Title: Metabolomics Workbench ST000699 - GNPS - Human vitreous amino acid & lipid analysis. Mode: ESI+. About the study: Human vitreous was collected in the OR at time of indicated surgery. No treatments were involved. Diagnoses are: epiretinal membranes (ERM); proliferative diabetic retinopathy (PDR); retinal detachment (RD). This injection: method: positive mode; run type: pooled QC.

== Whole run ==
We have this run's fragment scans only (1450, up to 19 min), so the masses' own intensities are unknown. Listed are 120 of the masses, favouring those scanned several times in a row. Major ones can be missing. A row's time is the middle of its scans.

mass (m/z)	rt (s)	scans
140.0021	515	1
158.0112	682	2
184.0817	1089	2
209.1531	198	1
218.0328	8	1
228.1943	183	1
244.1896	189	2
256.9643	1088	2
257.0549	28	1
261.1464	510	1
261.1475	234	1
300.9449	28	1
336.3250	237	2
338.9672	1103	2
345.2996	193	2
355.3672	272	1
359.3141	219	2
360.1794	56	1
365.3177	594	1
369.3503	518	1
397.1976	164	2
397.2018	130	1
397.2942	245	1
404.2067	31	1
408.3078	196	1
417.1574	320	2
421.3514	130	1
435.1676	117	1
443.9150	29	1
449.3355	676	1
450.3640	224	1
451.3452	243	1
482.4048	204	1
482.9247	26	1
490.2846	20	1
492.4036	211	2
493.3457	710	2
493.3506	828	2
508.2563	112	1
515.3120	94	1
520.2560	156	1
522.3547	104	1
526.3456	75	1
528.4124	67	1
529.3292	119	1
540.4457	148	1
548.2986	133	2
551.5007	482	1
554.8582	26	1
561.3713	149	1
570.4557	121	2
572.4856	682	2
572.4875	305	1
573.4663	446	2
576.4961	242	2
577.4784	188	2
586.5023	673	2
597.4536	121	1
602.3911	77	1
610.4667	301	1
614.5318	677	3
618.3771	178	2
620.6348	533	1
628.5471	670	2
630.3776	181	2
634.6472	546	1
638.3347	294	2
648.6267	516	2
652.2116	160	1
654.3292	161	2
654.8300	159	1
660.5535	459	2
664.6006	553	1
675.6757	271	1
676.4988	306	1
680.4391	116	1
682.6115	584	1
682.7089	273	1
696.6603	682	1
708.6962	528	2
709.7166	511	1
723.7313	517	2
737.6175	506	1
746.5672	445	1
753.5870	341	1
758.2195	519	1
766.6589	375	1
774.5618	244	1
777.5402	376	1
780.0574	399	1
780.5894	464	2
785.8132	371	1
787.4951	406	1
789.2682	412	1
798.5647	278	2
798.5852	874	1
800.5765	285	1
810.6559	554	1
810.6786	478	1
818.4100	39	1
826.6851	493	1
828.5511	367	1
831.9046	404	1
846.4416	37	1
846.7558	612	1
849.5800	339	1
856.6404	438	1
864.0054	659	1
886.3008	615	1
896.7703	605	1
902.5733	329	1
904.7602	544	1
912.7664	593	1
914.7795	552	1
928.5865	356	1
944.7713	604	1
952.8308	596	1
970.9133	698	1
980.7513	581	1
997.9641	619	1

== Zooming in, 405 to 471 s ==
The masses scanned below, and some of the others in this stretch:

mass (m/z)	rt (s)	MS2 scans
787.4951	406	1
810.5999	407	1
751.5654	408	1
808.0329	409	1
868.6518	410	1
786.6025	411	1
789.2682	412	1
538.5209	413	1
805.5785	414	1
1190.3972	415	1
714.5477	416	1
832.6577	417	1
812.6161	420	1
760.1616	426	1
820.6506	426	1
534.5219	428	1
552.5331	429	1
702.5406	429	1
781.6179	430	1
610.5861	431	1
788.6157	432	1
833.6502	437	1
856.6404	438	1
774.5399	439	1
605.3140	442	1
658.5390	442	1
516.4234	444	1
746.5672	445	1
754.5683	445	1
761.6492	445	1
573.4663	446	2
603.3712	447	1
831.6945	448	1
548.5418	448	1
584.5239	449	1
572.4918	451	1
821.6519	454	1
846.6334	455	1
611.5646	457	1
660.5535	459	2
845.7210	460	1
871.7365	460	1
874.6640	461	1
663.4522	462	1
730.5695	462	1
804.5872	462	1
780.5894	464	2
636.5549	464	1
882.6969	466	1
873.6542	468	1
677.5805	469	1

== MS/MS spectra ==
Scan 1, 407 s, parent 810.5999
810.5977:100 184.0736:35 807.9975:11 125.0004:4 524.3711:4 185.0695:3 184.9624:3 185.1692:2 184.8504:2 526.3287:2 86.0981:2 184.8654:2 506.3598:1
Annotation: Level 3: PC 38:4 | C46H84NO8P | [M+H]+.
Peak assignments:
125.0004 = C2H6O4P+
184.0736 = C5H15NO4P+
524.3711 = C26H55NO7P+
526.3287 = C28H49NO6P+
810.5977 = C46H85NO8P+ precursor

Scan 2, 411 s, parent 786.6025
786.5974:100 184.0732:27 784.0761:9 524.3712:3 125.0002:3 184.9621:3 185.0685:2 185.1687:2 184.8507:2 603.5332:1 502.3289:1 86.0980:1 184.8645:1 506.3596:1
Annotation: phosphatidylcholine; PC 36:2; C44H84NO8P; [M+H]+.
Peak assignments:
125.0002 = C2H6O4P+
184.0732 = C5H15NO4P+
502.3289 = C26H49NO6P+
524.3712 = C26H55NO7P+
603.5332 = C39H71O4+
786.5974 = C44H85NO8P+ precursor

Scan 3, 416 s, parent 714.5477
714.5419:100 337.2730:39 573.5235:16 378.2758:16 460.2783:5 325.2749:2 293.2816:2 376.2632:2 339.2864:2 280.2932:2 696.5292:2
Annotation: Best ion formula, uncertain: C40H77NO7P+. This scan alone may not settle the call.
Peak assignments:
293.2816 = C20H37O+
325.2749 = C20H37O3+
337.2730 = C21H37O3+
339.2864 = C21H39O3+
460.2783 = C23H43NO6P+
573.5235 = C38H69O3+
714.5419 = C40H77NO7P+ precursor

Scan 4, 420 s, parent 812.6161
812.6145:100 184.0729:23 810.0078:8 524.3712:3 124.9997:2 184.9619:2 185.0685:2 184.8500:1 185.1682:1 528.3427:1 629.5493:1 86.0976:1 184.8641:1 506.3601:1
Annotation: [M+H]+ of PC 38:3, C46H86NO8P (rule-based lipid annotation).
Peak assignments:
86.0976 = C5H12N+
124.9997 = C2H6O4P+
184.0729 = C5H15NO4P+
524.3712 = C26H55NO7P+
528.3427 = C28H51NO6P+
629.5493 = C41H73O4+
812.6145 = C46H87NO8P+ precursor

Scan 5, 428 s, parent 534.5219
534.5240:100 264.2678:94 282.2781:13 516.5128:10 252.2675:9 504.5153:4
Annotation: Composition C35H68NO2+; not identified further. Class: Sphingolipids.
Peak assignments:
252.2675 = C17H34N+
264.2678 = C18H34N+
282.2781 = C18H36NO+
516.5128 = C35H66NO+ (H2O lost)
534.5240 = C35H68NO2+ precursor

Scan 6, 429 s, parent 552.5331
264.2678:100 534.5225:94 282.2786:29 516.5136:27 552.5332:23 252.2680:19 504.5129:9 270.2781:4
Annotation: Fragments are those of a ceramide. Mass fits Cer 18:1;O2/17:0, C35H69NO3, as [M+H]+. Double-bond positions are not determined.
Peak assignments:
252.2680 = C17H34N+
264.2678 = C18H34N+
270.2781 = C17H36NO+
282.2786 = C18H36NO+
504.5129 = C34H66NO+ (CH4O2 lost)
516.5136 = C35H66NO+ (2 H2O lost)
534.5225 = C35H68NO2+ (H2O lost)
552.5332 = C35H70NO3+ precursor

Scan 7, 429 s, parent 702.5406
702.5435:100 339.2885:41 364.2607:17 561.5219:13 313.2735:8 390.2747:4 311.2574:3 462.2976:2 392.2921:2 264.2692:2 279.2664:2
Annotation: C39H77NO7P+; most likely C39H76NO7P as [M+H]+. No structure assigned. Class: Glycerophospholipids.
Peak assignments:
264.2692 = C18H34N+
311.2574 = C19H35O3+
313.2735 = C19H37O3+
339.2885 = C21H39O3+
390.2747 = C20H41NO4P+
392.2921 = C20H43NO4P+
462.2976 = C23H45NO6P+
561.5219 = C37H69O3+
702.5435 = C39H77NO7P+ precursor

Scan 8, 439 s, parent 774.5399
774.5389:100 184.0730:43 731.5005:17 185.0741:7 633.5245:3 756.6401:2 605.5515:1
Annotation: Best ion formula, uncertain: C43H78NNaO7P+. Class: Glycerophospholipids. Another ion of the same compound would help confirm this.
Peak assignments:
731.5005 = C41H73NaO7P+ (C2H5N lost)
774.5389 = C43H78NNaO7P+ precursor

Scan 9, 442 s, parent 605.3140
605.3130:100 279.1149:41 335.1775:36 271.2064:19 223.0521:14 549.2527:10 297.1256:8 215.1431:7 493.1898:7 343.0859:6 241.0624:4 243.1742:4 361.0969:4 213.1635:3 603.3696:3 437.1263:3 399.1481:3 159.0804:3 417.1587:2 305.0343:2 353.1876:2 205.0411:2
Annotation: Level 3: C33H50O6P2 | [M+H]+ | Bis (2,4-di-tert-butylphenyl) pentaerythritol diphosphite or isomer | CC(C)(C)c1ccc(OP2OCC3(CO2)COP(Oc2ccc(C(C)(C)C)cc2C(C)(C)C)OC3)c(C(C)(C)C)c1.
Peak assignments:
159.0804 = C11H11O+
213.1635 = C16H21+
215.1431 = C15H19O+
243.1742 = C17H23O+
271.2064 = C19H27O+
335.1775 = C19H28O3P+
605.3130 = C33H51O6P2+ precursor

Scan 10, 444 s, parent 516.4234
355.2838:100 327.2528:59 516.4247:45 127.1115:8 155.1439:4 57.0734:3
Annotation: C29H58NO6+; most likely C29H54O6 as [M+NH4]+. No structure assigned. Class: Glycerolipids.
Peak assignments:
127.1115 = C8H15O+
155.1439 = C10H19O+
327.2528 = C19H35O4+
355.2838 = C21H39O4+
516.4247 = C29H58NO6+ precursor

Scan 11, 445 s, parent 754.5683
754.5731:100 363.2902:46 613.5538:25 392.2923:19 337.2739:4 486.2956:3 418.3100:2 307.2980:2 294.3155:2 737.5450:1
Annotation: A weak lead: PE O-38:4, C43H80NO7P, [M+H]+.
Peak assignments:
337.2739 = C21H37O3+
363.2902 = C23H39O3+
418.3100 = C22H45NO4P+
486.2956 = C25H45NO6P+
613.5538 = C41H73O3+
754.5731 = C43H81NO7P+ precursor

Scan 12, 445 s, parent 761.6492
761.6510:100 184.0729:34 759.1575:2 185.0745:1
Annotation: C43H90N2O6P+; most likely C43H89N2O6P as [M+H]+. No structure assigned.
Peak assignments:
184.0729 = C5H15NO4P+
761.6510 = C43H90N2O6P+ precursor

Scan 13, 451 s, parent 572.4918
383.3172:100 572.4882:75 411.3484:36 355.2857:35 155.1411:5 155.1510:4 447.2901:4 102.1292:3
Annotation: C33H66NO6+; most likely C33H62O6 as [M+NH4]+. No structure assigned. Class: Glycerolipids.
Peak assignments:
355.2857 = C21H39O4+
383.3172 = C23H43O4+
411.3484 = C25H47O4+
572.4882 = C33H66NO6+ precursor

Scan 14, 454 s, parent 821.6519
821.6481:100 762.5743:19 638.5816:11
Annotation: C46H91N2NaO6P+; most likely C46H91N2O6P as [M+Na]+. No structure assigned. Class: Sphingolipids.
Peak assignments:
762.5743 = C43H82NNaO6P+ (C3H9N lost)
821.6481 = C46H91N2NaO6P+ precursor

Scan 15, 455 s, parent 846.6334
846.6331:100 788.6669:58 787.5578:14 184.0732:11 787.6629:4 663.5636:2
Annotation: Best ion formula, uncertain: C48H90NNaO7P+. Another ion of the same compound would help confirm this.

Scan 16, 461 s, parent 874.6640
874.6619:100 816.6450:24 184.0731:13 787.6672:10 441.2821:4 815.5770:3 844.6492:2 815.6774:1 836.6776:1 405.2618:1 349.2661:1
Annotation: [M+H]+ of PC O-44:7, C52H92NO7P (rule-based lipid annotation).
Peak assignments:
184.0731 = C5H15NO4P+
874.6619 = C52H93NO7P+ precursor

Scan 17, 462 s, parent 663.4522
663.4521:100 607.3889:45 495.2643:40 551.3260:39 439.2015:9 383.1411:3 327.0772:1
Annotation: Tris(2,4-di-tert-butylphenyl)phosphate, C42H63O4P, [M+H]+, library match (level 2). SMILES C(C)(C)(C)c1cc(C(C)(C)C)ccc1OP(=O)(Oc1ccc(C(C)(C)C)cc1C(C)(C)C)Oc1ccc(C(C)(C)C)cc1C(C)(C)C. Compound class: Organic acids and derivatives > Organic phosphoric acids and derivatives.
Peak assignments:
383.1411 = C22H24O4P+
439.2015 = C26H32O4P+
495.2643 = C30H40O4P+
551.3260 = C34H48O4P+
607.3889 = C38H56O4P+ (C4H8 lost)
663.4521 = C42H64O4P+ precursor

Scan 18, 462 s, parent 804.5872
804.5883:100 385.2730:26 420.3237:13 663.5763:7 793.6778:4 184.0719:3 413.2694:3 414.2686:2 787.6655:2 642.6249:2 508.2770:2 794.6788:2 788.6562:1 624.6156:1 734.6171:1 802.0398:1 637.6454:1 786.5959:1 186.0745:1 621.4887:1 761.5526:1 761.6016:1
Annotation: Composition C47H83NO7P+; not identified further. Class: Glycerophospholipids.
Peak assignments:
184.0719 = C5H15NO4P+
804.5883 = C47H83NO7P+ precursor

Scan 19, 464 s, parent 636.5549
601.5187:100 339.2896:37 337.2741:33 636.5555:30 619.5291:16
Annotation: Lipid: DG 18:1_18:2 (C39H70O5, [M+NH4]+).
Peak assignments:
337.2741 = C21H37O3+
339.2896 = C21H39O3+
601.5187 = C39H69O4+ (H2O + NH3 lost)
619.5291 = C39H71O5+ (NH3 lost)
636.5555 = C39H74NO5+ precursor

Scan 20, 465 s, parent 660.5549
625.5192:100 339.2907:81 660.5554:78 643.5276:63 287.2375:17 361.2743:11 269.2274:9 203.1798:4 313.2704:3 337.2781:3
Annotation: diacylglycerol; DG 18:1_20:4; C41H70O5; [M+NH4]+.
Peak assignments:
203.1798 = C15H23+
269.2274 = C20H29+
287.2375 = C20H31O+
339.2907 = C21H39O3+
361.2743 = C23H37O3+
625.5192 = C41H69O4+ (H2O + NH3 lost)
643.5276 = C41H71O5+ (NH3 lost)
660.5554 = C41H74NO5+ precursor

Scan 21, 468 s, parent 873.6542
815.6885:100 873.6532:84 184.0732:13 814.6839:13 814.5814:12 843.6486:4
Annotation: Best ion formula, uncertain: C50H92NNaO7P+. What was isolated is the M+1 isotope of that ion.

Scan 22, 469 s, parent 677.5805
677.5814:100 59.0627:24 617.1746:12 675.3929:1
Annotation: Best ion formula, uncertain: C41H77N2O5+. Another ion of the same compound would help confirm this.

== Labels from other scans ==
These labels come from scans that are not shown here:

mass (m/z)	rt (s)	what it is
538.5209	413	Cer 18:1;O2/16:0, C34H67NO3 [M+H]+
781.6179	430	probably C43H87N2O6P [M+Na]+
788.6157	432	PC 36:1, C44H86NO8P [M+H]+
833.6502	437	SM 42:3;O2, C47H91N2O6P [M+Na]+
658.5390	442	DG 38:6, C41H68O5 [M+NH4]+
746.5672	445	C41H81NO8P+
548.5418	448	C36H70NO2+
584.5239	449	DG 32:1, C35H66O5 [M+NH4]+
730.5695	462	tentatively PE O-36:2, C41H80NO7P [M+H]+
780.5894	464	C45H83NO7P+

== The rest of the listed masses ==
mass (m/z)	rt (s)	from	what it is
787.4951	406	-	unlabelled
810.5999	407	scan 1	PC 38:4, C46H84NO8P [M+H]+
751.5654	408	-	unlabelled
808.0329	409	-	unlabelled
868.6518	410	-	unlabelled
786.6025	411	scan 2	PC 36:2, C44H84NO8P [M+H]+
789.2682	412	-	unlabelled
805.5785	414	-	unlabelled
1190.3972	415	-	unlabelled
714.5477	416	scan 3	tentatively C40H77NO7P+
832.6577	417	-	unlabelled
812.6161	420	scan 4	PC 38:3, C46H86NO8P [M+H]+
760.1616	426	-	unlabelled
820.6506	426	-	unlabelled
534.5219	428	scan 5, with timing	probably [M+H-H2O]+ of the molecule that gives 552.5331 (Cer 18:1;O2/17:0)
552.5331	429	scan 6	Cer 18:1;O2/17:0, C35H69NO3 [M+H]+
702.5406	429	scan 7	probably C39H76NO7P [M+H]+
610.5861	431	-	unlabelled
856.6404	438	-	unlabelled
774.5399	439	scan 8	tentatively C43H78NNaO7P+
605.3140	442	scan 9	tentatively Bis (2,4-di-tert-butylphenyl) pentaerythritol diphosphite or an isomer, C33H50O6P2 [M+H]+, usually a lab contaminant
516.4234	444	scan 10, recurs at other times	probably C29H54O6 [M+NH4]+ (perhaps background, or a peak's tail)
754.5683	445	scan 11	tentatively PE O-38:4, C43H80NO7P [M+H]+
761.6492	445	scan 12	probably C43H89N2O6P [M+H]+
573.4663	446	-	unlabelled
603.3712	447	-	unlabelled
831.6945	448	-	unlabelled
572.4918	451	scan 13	probably C33H62O6 [M+NH4]+
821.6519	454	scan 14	probably C46H91N2O6P [M+Na]+
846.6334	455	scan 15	tentatively C48H90NNaO7P+
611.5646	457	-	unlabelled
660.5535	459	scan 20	DG 18:1_20:4, C41H70O5 [M+NH4]+
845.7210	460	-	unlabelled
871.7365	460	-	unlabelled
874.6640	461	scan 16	PC O-44:7, C52H92NO7P [M+H]+
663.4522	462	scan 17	putatively Tris(2,4-di-tert-butylphenyl)phosphate, C42H63O4P [M+H]+, usually a lab contaminant
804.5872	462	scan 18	C47H83NO7P+
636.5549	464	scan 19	DG 18:1_18:2, C39H70O5 [M+NH4]+
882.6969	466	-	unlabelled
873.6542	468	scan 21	perhaps an isotope peak of C50H92NNaO7P+
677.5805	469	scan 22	tentatively C41H77N2O5+

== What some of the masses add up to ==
- At 429 s, 2 masses probably come from one molecule, Cer 18:1;O2/17:0 (C35H69NO3): 552.5331 [M+H]+ and 534.5219 [M+H-H2O]+.